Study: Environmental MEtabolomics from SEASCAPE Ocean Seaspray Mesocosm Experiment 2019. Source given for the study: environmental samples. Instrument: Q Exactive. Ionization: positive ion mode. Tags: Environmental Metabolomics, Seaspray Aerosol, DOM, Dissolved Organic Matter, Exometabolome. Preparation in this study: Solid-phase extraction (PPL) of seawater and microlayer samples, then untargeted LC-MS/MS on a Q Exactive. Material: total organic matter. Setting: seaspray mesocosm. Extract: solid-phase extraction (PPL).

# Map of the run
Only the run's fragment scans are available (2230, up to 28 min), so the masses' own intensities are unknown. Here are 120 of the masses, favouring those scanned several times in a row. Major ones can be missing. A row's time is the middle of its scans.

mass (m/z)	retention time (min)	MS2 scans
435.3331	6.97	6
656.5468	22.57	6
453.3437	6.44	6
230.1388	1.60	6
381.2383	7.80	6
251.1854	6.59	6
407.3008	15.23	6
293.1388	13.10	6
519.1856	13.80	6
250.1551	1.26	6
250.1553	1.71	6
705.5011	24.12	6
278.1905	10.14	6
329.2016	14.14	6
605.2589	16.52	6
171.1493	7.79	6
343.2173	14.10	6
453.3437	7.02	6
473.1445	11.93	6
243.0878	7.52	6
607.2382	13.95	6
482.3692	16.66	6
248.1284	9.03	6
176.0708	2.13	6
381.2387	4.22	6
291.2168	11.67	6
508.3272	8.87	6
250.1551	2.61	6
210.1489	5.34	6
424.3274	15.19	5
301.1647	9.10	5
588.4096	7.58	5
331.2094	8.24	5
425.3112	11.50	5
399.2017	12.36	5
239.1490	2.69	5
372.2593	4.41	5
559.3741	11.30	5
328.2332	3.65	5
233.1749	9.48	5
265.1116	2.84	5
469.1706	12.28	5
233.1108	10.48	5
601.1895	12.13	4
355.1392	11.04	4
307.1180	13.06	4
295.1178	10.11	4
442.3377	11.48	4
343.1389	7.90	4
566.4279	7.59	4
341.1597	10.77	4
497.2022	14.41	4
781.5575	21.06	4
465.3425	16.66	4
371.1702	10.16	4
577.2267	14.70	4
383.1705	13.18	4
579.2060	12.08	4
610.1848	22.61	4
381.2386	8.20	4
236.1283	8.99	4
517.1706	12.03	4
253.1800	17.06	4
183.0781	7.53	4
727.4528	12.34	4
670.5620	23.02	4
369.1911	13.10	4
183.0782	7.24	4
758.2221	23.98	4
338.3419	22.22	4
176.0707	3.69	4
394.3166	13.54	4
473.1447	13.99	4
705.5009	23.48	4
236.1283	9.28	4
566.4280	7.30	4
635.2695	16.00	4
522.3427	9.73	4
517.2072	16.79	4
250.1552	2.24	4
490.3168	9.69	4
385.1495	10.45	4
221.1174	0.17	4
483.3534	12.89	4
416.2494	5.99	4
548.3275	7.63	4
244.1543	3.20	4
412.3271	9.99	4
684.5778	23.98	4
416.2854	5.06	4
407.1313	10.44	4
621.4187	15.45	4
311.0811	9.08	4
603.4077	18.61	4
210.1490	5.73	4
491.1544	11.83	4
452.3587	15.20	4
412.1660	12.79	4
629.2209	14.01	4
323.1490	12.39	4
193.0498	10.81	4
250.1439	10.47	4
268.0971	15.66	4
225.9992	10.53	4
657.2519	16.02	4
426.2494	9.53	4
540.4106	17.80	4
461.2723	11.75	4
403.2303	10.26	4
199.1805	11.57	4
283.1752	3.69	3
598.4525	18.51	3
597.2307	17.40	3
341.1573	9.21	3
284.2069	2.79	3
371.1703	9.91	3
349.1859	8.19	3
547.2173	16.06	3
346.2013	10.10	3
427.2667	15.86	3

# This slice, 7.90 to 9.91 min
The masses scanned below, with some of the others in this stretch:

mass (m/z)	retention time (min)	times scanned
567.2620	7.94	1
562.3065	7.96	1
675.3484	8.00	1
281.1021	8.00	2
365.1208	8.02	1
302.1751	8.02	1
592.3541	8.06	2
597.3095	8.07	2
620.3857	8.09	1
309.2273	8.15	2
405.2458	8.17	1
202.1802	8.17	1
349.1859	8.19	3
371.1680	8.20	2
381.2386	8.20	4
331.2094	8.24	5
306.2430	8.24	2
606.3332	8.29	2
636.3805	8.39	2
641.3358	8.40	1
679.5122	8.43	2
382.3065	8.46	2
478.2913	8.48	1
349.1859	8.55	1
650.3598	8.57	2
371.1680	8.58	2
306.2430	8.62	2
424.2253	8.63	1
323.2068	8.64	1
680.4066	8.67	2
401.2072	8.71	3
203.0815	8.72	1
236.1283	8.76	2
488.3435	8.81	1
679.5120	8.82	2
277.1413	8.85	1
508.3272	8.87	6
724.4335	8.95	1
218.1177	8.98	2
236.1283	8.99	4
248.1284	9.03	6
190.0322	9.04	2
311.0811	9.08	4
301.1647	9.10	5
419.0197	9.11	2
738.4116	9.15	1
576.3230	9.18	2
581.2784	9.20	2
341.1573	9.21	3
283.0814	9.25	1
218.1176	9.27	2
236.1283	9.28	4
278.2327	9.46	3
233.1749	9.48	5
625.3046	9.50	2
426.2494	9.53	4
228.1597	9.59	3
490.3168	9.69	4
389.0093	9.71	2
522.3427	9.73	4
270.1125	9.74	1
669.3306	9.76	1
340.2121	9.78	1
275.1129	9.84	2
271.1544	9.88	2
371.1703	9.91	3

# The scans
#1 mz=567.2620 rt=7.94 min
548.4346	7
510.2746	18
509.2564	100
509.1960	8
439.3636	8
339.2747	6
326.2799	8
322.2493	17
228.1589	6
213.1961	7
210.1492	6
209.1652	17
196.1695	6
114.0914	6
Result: Tentatively COC(=O)COCCOCCOCCOCCOCCOCCOCCOCCOCCOCC(=O)O (C23H44O14, [M+Na]+). Class: Carboxylic acids and derivatives. Another ion of the same compound would help confirm this.
Assigned peaks: m/z 509.2564 C21H42NaO12+ loss of C2H2O2

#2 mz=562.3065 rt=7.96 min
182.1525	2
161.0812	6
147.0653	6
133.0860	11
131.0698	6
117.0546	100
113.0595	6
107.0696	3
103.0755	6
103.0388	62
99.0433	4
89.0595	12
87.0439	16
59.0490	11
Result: Elutes with scan 1, and together they fit one molecule, C23H44O14, as [M+Na]+ there and [M+NH4]+ here. Tentatively COC(=O)COCCOCCOCCOCCOCCOCCOCCOCCOCCOCC(=O)O (C23H44O14, [M+NH4]+). Class: Carboxylic acids and derivatives.
Possible structures for C23H44O14 [M+NH4]+ (probability): COC(=O)COCCOCCOCCOCCOCCOCCOCCOCCOCCOCC(=O)O, p=0.63 | something else, p=0.37
Assigned peaks: m/z 59.0490 C3H7O+ | m/z 87.0439 C4H7O2+ | m/z 89.0595 C4H9O2+ | m/z 103.0388 C4H7O3+ | m/z 103.0755 C5H11O2+ | m/z 113.0595 C6H9O2+ | m/z 117.0546 C5H9O3+ | m/z 131.0698 C6H11O3+ | m/z 133.0860 C6H13O3+ | m/z 147.0653 C6H11O4+ | m/z 161.0812 C7H13O4+

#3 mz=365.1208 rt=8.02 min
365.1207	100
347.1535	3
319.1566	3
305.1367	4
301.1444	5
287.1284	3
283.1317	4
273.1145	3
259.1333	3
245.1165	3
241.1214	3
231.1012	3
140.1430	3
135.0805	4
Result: Likely formula C16H22O8 ([M+Na]+, ion C16H22NaO8+).
Assigned peaks: m/z 135.0805 C9H11O+ | m/z 231.1012 C14H15O3+ | m/z 245.1165 C15H17O3+ | m/z 365.1207 C16H22NaO8+ (precursor)

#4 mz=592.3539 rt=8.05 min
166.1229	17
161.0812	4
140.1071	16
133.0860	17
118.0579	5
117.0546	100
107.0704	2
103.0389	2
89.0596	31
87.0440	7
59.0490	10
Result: [M+NH4]+ of C25H50O14, probably COC(=O)COCCOCCOCCOCCOCCOCCOCCOCCOCCOCCOCCO. Class: Carboxylic acids and derivatives.
Possible structures for C25H50O14 [M+NH4]+ (probability): COC(=O)COCCOCCOCCOCCOCCOCCOCCOCCOCCOCCOCCO, p=0.71 | O=C(O)CCOCCOCCOCCOCCOCCOCCOCCOCCOCCOCCOCCO, p=0.03 | something else, p=0.26
Assigned peaks: m/z 59.0490 C3H7O+ | m/z 87.0440 C4H7O2+ | m/z 89.0596 C4H9O2+ (piece *CCOCCO) | m/z 117.0546 C5H9O3+ | m/z 133.0860 C6H13O3+ (piece *CCOCCOCCO) | m/z 161.0812 C7H13O4+ | m/z 166.1229 C10H16NO+

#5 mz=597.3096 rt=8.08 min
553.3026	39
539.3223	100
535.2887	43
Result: Elutes with scan 4, and the two masses fit one molecule, C25H50O14, as [M+NH4]+ there and [M+Na]+ here. So this ion is probably C25H50NaO14+.

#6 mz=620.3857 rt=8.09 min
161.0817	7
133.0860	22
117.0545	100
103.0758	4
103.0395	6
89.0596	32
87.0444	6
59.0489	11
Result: Likely formula C27H54O14 ([M+NH4]+, ion C27H58NO14+). Class: Carboxylic acids and derivatives.
Possible structures for C27H54O14 [M+NH4]+ (probability): CCOCCOCCOCCOCCOCCOCCOCCOCCOCCOCCOCCOCC(=O)OC, p=0.42 | something else, p=0.58
Assigned peaks: m/z 59.0489 C3H7O+ | m/z 87.0444 C4H7O2+ | m/z 89.0596 C4H9O2+ | m/z 103.0395 C4H7O3+ | m/z 103.0758 C5H11O2+ | m/z 117.0545 C5H9O3+ | m/z 133.0860 C6H13O3+ | m/z 161.0817 C7H13O4+

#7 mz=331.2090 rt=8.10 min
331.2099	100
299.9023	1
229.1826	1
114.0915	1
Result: The ion is C15H32NaO6+. Another ion of the same compound would help confirm this.

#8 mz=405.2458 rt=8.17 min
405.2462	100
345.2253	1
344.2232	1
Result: Likely formula C18H38O8 ([M+Na]+, ion C18H38NaO8+). Class: Organooxygen compounds. Another ion of the same compound would help confirm this.
Assigned peaks: m/z 345.2253 C16H34NaO6+ loss of C2H4O2 | m/z 405.2462 C18H38NaO8+ (precursor)

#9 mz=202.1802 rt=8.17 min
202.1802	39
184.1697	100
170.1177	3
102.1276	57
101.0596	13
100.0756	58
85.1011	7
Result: Likely formula C11H23NO2 ([M+H]+, ion C11H24NO2+). Class: Fatty Acyls.
Possible structures for C11H23NO2 [M+H]+ (probability): N-hexyl-5-hydroxypentanamide, CCCCCCNC(=O)CCCCO, p=0.30 | 5-(hexylamino)pentanoic acid, CCCCCCNCCCCC(=O)O, p=0.04 | N-hexyl-4-hydroxypentanamide, CCCCCCNC(=O)CCC(C)O, p=0.04 | something else, p=0.62
Assigned peaks: m/z 85.1011 C6H13+ loss of C5H11NO2 | m/z 100.0756 C5H10NO+ loss of C6H14O | m/z 101.0596 C5H9O2+ loss of C6H15N | m/z 102.1276 C6H16N+ loss of C5H8O2 | m/z 184.1697 C11H22NO+ loss of H2O | m/z 202.1802 C11H24NO2+ (precursor)

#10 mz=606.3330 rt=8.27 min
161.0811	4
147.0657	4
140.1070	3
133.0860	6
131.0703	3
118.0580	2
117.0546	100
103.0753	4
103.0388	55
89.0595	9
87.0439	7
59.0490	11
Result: [M+NH4]+ of C25H48O15, probably COC(=O)COCCOCCOCCOCCOCCOCCOCCOCCOCCOCCOCC(=O)O. Class: Carboxylic acids and derivatives.
Possible structures for C25H48O15 [M+NH4]+ (probability): COC(=O)COCCOCCOCCOCCOCCOCCOCCOCCOCCOCCOCC(=O)O, p=0.71 | something else, p=0.29
Assigned peaks: m/z 59.0490 C3H7O+ | m/z 87.0439 C4H7O2+ | m/z 89.0595 C4H9O2+ | m/z 103.0388 C4H7O3+ | m/z 117.0546 C5H9O3+ (piece *CCOCC(=O)OC) | m/z 133.0860 C6H13O3+ | m/z 161.0811 C7H13O4+ (piece *CCOCCOCC(=O)OC)

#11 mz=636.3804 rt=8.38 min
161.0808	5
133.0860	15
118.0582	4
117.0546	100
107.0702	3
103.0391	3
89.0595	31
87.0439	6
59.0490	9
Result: [M+NH4]+ of C27H54O15, probably COC(=O)COCCOCCOCCOCCOCCOCCOCCOCCOCCOCCOCCOCCO. Class: Carboxylic acids and derivatives.
Possible structures for C27H54O15 [M+NH4]+ (probability): COC(=O)COCCOCCOCCOCCOCCOCCOCCOCCOCCOCCOCCOCCO, p=0.74 | O=C(O)CCOCCOCCOCCOCCOCCOCCOCCOCCOCCOCCOCCOCCO, p=0.06 | something else, p=0.20
Assigned peaks: m/z 59.0490 C3H7O+ | m/z 87.0439 C4H7O2+ | m/z 89.0595 C4H9O2+ (piece *CCOCCO) | m/z 117.0546 C5H9O3+ | m/z 133.0860 C6H13O3+ (piece *CCOCCOCCO) | m/z 161.0808 C7H13O4+

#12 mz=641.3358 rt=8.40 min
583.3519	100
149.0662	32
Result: Comes out with scan 11, and the two masses fit one molecule, C27H54O15, as [M+NH4]+ there and [M+Na]+ here. The ion is then C27H54NaO15+.

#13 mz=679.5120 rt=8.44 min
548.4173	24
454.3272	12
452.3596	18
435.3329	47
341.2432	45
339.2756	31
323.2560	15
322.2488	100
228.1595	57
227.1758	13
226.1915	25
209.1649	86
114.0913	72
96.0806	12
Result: Tentative composition C36H67N6O6+. A better scan would help confirm this.
Assigned peaks: m/z 96.0806 C6H10N+ | m/z 114.0913 C6H12NO+ | m/z 209.1649 C12H21N2O+ | m/z 226.1915 C12H24N3O+ | m/z 227.1758 C12H23N2O2+ | m/z 228.1595 C12H22NO3+ | m/z 322.2488 C18H32N3O2+ | m/z 323.2560 C16H31N6O+ | m/z 339.2756 C18H35N4O2+ | m/z 341.2432 C18H33N2O4+ | m/z 435.3329 C24H43N4O3+ | m/z 452.3596 C24H46N5O3+ | m/z 454.3272 C24H44N3O5+ | m/z 548.4173 C30H54N5O4+ loss of C6H13NO2

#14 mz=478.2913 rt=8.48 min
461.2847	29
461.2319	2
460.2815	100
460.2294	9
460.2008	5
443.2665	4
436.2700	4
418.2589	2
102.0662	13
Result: Likely formula C25H39N3O6 ([M+H]+, ion C25H40N3O6+).
Assigned peaks: m/z 102.0662 C3H8N3O+ | m/z 436.2700 C24H38NO6+ loss of CH2N2 | m/z 460.2815 C25H38N3O5+ loss of H2O

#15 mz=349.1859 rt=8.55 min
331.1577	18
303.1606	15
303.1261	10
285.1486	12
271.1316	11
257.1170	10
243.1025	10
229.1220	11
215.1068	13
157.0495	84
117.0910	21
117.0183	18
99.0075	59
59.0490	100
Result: Likely formula C16H28O8 ([M+H]+, ion C16H29O8+).
Assigned peaks: m/z 59.0490 C3H7O+ | m/z 99.0075 C4H3O3+ | m/z 117.0183 C4H5O4+ | m/z 117.0910 C6H13O2+ | m/z 157.0495 C7H9O4+ loss of C9H20O4 | m/z 215.1068 C14H15O2+ | m/z 229.1220 C15H17O2+

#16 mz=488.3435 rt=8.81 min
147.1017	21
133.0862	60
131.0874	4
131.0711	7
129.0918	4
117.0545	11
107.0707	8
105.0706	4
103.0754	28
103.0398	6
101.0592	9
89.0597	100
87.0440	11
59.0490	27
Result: Likely formula C22H46O10 ([M+NH4]+, ion C22H50NO10+). Class: Organooxygen compounds.
Possible structures for C22H46O10 [M+NH4]+ (probability): CCCOCCOCCOCCOCCOCCOCCOCCOCCOCCOC, p=0.28 | COCCOCCOCCOCCOCCOCCOCCOCCOCCOC(C)C, p=0.11 | something else, p=0.61
Assigned peaks: m/z 59.0490 C3H7O+ | m/z 87.0440 C4H7O2+ | m/z 89.0597 C4H9O2+ | m/z 101.0592 C5H9O2+ | m/z 103.0398 C4H7O3+ | m/z 103.0754 C5H11O2+ | m/z 107.0707 C4H11O3+ | m/z 117.0545 C5H9O3+ | m/z 129.0918 C7H13O2+ | m/z 131.0711 C6H11O3+ | m/z 133.0862 C6H13O3+ | m/z 147.1017 C7H15O3+

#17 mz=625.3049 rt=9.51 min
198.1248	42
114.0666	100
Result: Tentative composition C26H50NaO15+. Another ion of the same compound would help confirm this.

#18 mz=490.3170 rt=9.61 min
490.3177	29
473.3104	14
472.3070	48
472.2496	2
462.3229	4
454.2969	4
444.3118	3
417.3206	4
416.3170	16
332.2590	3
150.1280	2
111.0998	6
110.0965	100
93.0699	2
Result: The ion is C28H44NO6+.
Assigned peaks: m/z 110.0965 C7H12N+ | m/z 416.3170 C26H42NO3+ loss of C2H2O3 | m/z 472.3070 C28H42NO5+ loss of H2O | m/z 490.3177 C28H44NO6+ (precursor)

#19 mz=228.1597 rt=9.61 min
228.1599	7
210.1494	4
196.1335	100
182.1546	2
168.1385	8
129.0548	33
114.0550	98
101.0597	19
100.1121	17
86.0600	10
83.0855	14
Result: Likely formula C12H21NO3 ([M+H]+, ion C12H22NO3+). Class: Fatty Acyls.
Possible structures for C12H21NO3 [M+H]+ (probability): COC(=O)CCCC(=O)NC1CCCCC1 (in silico), p=0.16 | something else, p=0.84
Assigned peaks: m/z 83.0855 C6H11+ loss of C6H11NO3 | m/z 86.0600 C4H8NO+ loss of C8H14O2 | m/z 100.1121 C6H14N+ loss of C6H8O3 | m/z 101.0597 C5H9O2+ loss of C7H13NO | m/z 114.0550 C5H8NO2+ loss of C7H14O | m/z 129.0548 C6H9O3+ loss of C6H13N | m/z 168.1385 C10H18NO+ loss of C2H4O2 | m/z 196.1335 C11H18NO2+ loss of CH4O | m/z 210.1494 C12H20NO2+ loss of H2O | m/z 228.1599 C12H22NO3+ (precursor)

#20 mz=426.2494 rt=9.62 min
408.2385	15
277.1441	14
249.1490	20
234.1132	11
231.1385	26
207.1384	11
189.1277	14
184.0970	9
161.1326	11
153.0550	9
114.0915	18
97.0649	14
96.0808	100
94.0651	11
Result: The ion is C22H36NO7+.
Assigned peaks: m/z 94.0651 C6H8N+ | m/z 96.0808 C6H10N+ | m/z 97.0649 C6H9O+ | m/z 114.0915 C6H12NO+ | m/z 153.0550 C8H9O3+ | m/z 161.1326 C12H17+ | m/z 184.0970 C9H14NO3+ | m/z 189.1277 C13H17O+ | m/z 207.1384 C13H19O2+ | m/z 231.1385 C15H19O2+ loss of C7H17NO5 | m/z 234.1132 C13H16NO3+ loss of C9H20O4 | m/z 249.1490 C15H21O3+ loss of C7H15NO4 | m/z 277.1441 C16H21O4+ loss of C6H15NO3 | m/z 408.2385 C22H34NO6+ loss of H2O

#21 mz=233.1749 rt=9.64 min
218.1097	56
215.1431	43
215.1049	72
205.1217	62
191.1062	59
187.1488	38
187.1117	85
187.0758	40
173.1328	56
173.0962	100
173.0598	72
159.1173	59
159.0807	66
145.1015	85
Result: Unknown.

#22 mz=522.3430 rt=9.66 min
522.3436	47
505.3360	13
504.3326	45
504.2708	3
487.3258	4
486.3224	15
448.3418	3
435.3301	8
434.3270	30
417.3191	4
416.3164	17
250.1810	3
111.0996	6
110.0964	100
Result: Tentative composition C29H48NO7+.
Assigned peaks: m/z 110.0964 C7H12N+ | m/z 416.3164 C26H42NO3+ loss of C3H6O4 | m/z 434.3270 C26H44NO4+ loss of C3H4O3 | m/z 486.3224 C29H44NO5+ loss of 2 H2O | m/z 504.3326 C29H46NO6+ loss of H2O | m/z 522.3436 C29H48NO7+ (precursor)

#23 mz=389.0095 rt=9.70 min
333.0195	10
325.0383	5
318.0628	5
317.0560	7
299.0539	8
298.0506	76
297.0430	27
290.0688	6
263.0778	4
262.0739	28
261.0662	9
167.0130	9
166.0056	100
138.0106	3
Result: Likely formula C18H10Cl2N2O4 ([M+H]+, ion C18H11Cl2N2O4+).
Assigned peaks: m/z 166.0056 C8H5ClNO+ | m/z 261.0662 C16H9N2O2+ loss of C2H2Cl2O2 | m/z 262.0739 C16H10N2O2+• | m/z 297.0430 C16H10ClN2O2+ loss of C2HClO2 | m/z 298.0506 C16H11ClN2O2+• | m/z 325.0383 C17H10ClN2O3+ loss of CHClO | m/z 333.0195 C16H11Cl2N2O2+ loss of C2O2

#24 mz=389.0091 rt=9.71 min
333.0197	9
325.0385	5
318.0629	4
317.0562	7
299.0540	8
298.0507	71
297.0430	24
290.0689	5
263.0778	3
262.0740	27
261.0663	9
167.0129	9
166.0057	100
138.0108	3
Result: Likely formula C18H10Cl2N2O4 ([M+H]+, ion C18H11Cl2N2O4+).
Assigned peaks: m/z 166.0057 C8H5ClNO+ | m/z 261.0663 C16H9N2O2+ loss of C2H2Cl2O2 | m/z 262.0740 C16H10N2O2+• | m/z 297.0430 C16H10ClN2O2+ loss of C2HClO2 | m/z 298.0507 C16H11ClN2O2+• | m/z 325.0385 C17H10ClN2O3+ loss of CHClO | m/z 333.0197 C16H11Cl2N2O2+ loss of C2O2

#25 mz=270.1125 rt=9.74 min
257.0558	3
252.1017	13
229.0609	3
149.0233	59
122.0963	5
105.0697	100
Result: Likely formula C16H15NO3 ([M+H]+, ion C16H16NO3+). Class: Benzene and substituted derivatives.
Possible structures for C16H15NO3 [M+H]+ (probability): N-Phenethyl-phthalamic acid, O=C(O)c1ccccc1C(=O)NCCc1ccccc1, p=0.48 | something else, p=0.52
Assigned peaks: m/z 105.0697 C8H9+ loss of C8H7NO3 | m/z 122.0963 C8H12N+ loss of C8H4O3 | m/z 149.0233 C8H5O3+ loss of C8H11N | m/z 252.1017 C16H14NO2+ loss of H2O

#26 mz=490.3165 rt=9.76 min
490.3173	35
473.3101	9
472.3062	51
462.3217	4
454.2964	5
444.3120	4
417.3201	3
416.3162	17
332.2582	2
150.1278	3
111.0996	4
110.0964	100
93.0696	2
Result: The ion is C28H44NO6+.
Assigned peaks: m/z 110.0964 C7H12N+ | m/z 416.3162 C26H42NO3+ loss of C2H2O3 | m/z 454.2964 C28H40NO4+ loss of 2 H2O | m/z 462.3217 C27H44NO5+ loss of CO | m/z 472.3062 C28H42NO5+ loss of H2O | m/z 490.3173 C28H44NO6+ (precursor)

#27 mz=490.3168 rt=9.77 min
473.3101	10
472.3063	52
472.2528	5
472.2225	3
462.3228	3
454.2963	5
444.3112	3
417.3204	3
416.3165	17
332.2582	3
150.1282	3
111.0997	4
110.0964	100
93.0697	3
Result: The ion is C28H44NO6+.
Assigned peaks: m/z 110.0964 C7H12N+ | m/z 416.3165 C26H42NO3+ loss of C2H2O3 | m/z 454.2963 C28H40NO4+ loss of 2 H2O | m/z 472.3063 C28H42NO5+ loss of H2O

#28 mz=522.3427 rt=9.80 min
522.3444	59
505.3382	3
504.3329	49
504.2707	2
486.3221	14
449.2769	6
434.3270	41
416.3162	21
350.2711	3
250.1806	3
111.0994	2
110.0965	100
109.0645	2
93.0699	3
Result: The ion is C29H48NO7+.
Assigned peaks: m/z 110.0965 C7H12N+ | m/z 416.3162 C26H42NO3+ loss of C3H6O4 | m/z 434.3270 C26H44NO4+ loss of C3H4O3 | m/z 486.3221 C29H44NO5+ loss of 2 H2O | m/z 504.3329 C29H46NO6+ loss of H2O | m/z 522.3444 C29H48NO7+ (precursor)

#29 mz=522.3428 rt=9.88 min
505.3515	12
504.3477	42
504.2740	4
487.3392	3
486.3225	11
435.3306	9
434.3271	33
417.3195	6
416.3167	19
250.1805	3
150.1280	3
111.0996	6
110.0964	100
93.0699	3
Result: Likely formula C29H47NO7 ([M+H]+, ion C29H48NO7+). A better scan would help confirm this.
Assigned peaks: m/z 110.0964 C7H12N+ | m/z 416.3167 C26H42NO3+ loss of C3H6O4 | m/z 434.3271 C26H44NO4+ loss of C3H4O3 | m/z 486.3225 C29H44NO5+ loss of 2 H2O

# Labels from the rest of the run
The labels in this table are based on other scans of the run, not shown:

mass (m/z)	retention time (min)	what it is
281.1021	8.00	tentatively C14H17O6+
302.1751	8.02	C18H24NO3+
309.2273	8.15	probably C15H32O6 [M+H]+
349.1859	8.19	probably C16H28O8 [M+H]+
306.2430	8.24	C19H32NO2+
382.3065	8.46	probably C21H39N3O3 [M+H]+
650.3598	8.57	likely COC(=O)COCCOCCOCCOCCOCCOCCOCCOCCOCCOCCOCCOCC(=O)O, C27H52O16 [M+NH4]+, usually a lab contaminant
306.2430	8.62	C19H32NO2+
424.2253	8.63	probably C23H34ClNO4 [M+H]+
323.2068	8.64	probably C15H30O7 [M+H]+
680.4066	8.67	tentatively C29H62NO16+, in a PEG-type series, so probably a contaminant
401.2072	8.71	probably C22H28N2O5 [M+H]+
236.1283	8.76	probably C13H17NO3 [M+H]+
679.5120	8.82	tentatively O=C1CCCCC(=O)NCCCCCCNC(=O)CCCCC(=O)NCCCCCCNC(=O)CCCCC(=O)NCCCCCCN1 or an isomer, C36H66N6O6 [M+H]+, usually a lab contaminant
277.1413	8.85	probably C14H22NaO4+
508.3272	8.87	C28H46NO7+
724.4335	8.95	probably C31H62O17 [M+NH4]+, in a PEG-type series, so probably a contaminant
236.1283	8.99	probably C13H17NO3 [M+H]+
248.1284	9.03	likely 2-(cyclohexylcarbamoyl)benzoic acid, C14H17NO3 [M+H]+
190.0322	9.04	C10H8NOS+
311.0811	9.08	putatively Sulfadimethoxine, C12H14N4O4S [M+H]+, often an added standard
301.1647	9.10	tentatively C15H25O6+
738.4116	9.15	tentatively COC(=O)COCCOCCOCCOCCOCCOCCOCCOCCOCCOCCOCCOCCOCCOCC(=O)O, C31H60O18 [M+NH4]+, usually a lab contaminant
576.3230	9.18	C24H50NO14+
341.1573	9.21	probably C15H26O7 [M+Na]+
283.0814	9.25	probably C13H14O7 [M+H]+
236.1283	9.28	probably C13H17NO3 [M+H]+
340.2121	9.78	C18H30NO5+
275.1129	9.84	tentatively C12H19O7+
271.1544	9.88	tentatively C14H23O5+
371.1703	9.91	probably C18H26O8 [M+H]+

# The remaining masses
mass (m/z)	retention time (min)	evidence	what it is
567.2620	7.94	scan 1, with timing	probably [M+Na]+ of the molecule that gives 562.3065 (tentatively COC(=O)COCCOCCOCCOCCOCCOCCOCCOCCOCCOCC(=O)O), usually a lab contaminant
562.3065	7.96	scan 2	tentatively COC(=O)COCCOCCOCCOCCOCCOCCOCCOCCOCCOCC(=O)O, C23H44O14 [M+NH4]+, usually a lab contaminant
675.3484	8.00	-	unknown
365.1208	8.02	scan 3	probably C16H22O8 [M+Na]+
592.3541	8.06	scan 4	likely COC(=O)COCCOCCOCCOCCOCCOCCOCCOCCOCCOCCOCCO, C25H50O14 [M+NH4]+, usually a lab contaminant
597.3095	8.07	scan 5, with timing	probably [M+Na]+ of the molecule that gives 592.3541 (likely COC(=O)COCCOCCOCCOCCOCCOCCOCCOCCOCCOCCOCCO), usually a lab contaminant
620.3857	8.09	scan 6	probably C27H54O14 [M+NH4]+, in a PEG-type series, so probably a contaminant
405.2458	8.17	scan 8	probably C18H38O8 [M+Na]+
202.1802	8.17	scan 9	probably C11H23NO2 [M+H]+
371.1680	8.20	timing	probably [M+Na]+ of the molecule that gives 349.1859 (C16H28O8)
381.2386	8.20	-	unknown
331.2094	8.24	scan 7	probably C15H32NaO6+
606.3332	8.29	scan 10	likely COC(=O)COCCOCCOCCOCCOCCOCCOCCOCCOCCOCCOCC(=O)O, C25H48O15 [M+NH4]+, usually a lab contaminant
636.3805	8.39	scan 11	likely COC(=O)COCCOCCOCCOCCOCCOCCOCCOCCOCCOCCOCCOCCO, C27H54O15 [M+NH4]+, usually a lab contaminant
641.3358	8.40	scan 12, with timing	probably [M+Na]+ of the molecule that gives 636.3805 (C27H54O15), usually a lab contaminant
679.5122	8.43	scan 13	tentatively C36H67N6O6+
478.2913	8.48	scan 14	probably C25H39N3O6 [M+H]+
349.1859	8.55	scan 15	probably C16H28O8 [M+H]+
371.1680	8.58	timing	probably [M+Na]+ of the molecule that gives 349.1859 (C16H28O8)
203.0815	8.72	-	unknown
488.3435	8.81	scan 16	probably C22H46O10 [M+NH4]+
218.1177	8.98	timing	probably [M+H-H2O]+ of the molecule that gives 236.1283 (C13H17NO3)
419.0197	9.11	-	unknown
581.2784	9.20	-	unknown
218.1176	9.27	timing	probably [M+H-H2O]+ of the molecule that gives 236.1283 (C13H17NO3)
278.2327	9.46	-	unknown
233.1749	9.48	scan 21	unknown
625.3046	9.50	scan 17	tentatively C26H50NaO15+
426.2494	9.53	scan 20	C22H36NO7+
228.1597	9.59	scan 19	probably C12H21NO3 [M+H]+
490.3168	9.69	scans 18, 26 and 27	C28H44NO6+
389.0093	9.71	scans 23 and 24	probably C18H10Cl2N2O4 [M+H]+
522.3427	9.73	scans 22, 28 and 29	probably C29H47NO7 [M+H]+
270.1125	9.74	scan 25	probably C16H15NO3 [M+H]+
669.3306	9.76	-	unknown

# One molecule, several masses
- At 7.96 min, 2 masses probably come from one molecule, tentatively COC(=O)COCCOCCOCCOCCOCCOCCOCCOCCOCCOCC(=O)O (C23H44O14), usually a lab contaminant: 562.3065 [M+NH4]+ and 567.2620 [M+Na]+.
- At 8.06 min, 2 masses probably come from one molecule, likely COC(=O)COCCOCCOCCOCCOCCOCCOCCOCCOCCOCCOCCO (C25H50O14), usually a lab contaminant: 592.3541 [M+NH4]+ and 597.3095 [M+Na]+.
- At 8.19 min, 2 masses probably come from one molecule, C16H28O8: 349.1859 [M+H]+ and 371.1680 [M+Na]+.
- At 8.39 min, 2 masses probably come from one molecule, likely COC(=O)COCCOCCOCCOCCOCCOCCOCCOCCOCCOCCOCCOCCO (C27H54O15), usually a lab contaminant: 636.3805 [M+NH4]+ and 641.3358 [M+Na]+.
- At 8.55 min, 2 masses probably come from one molecule, C16H28O8: 349.1859 [M+H]+ and 371.1680 [M+Na]+.
- At 8.99 min, 2 masses probably come from one molecule, C13H17NO3: 236.1283 [M+H]+ and 218.1177 [M+H-H2O]+.
- At 9.28 min, 2 masses probably come from one molecule, C13H17NO3: 236.1283 [M+H]+ and 218.1176 [M+H-H2O]+.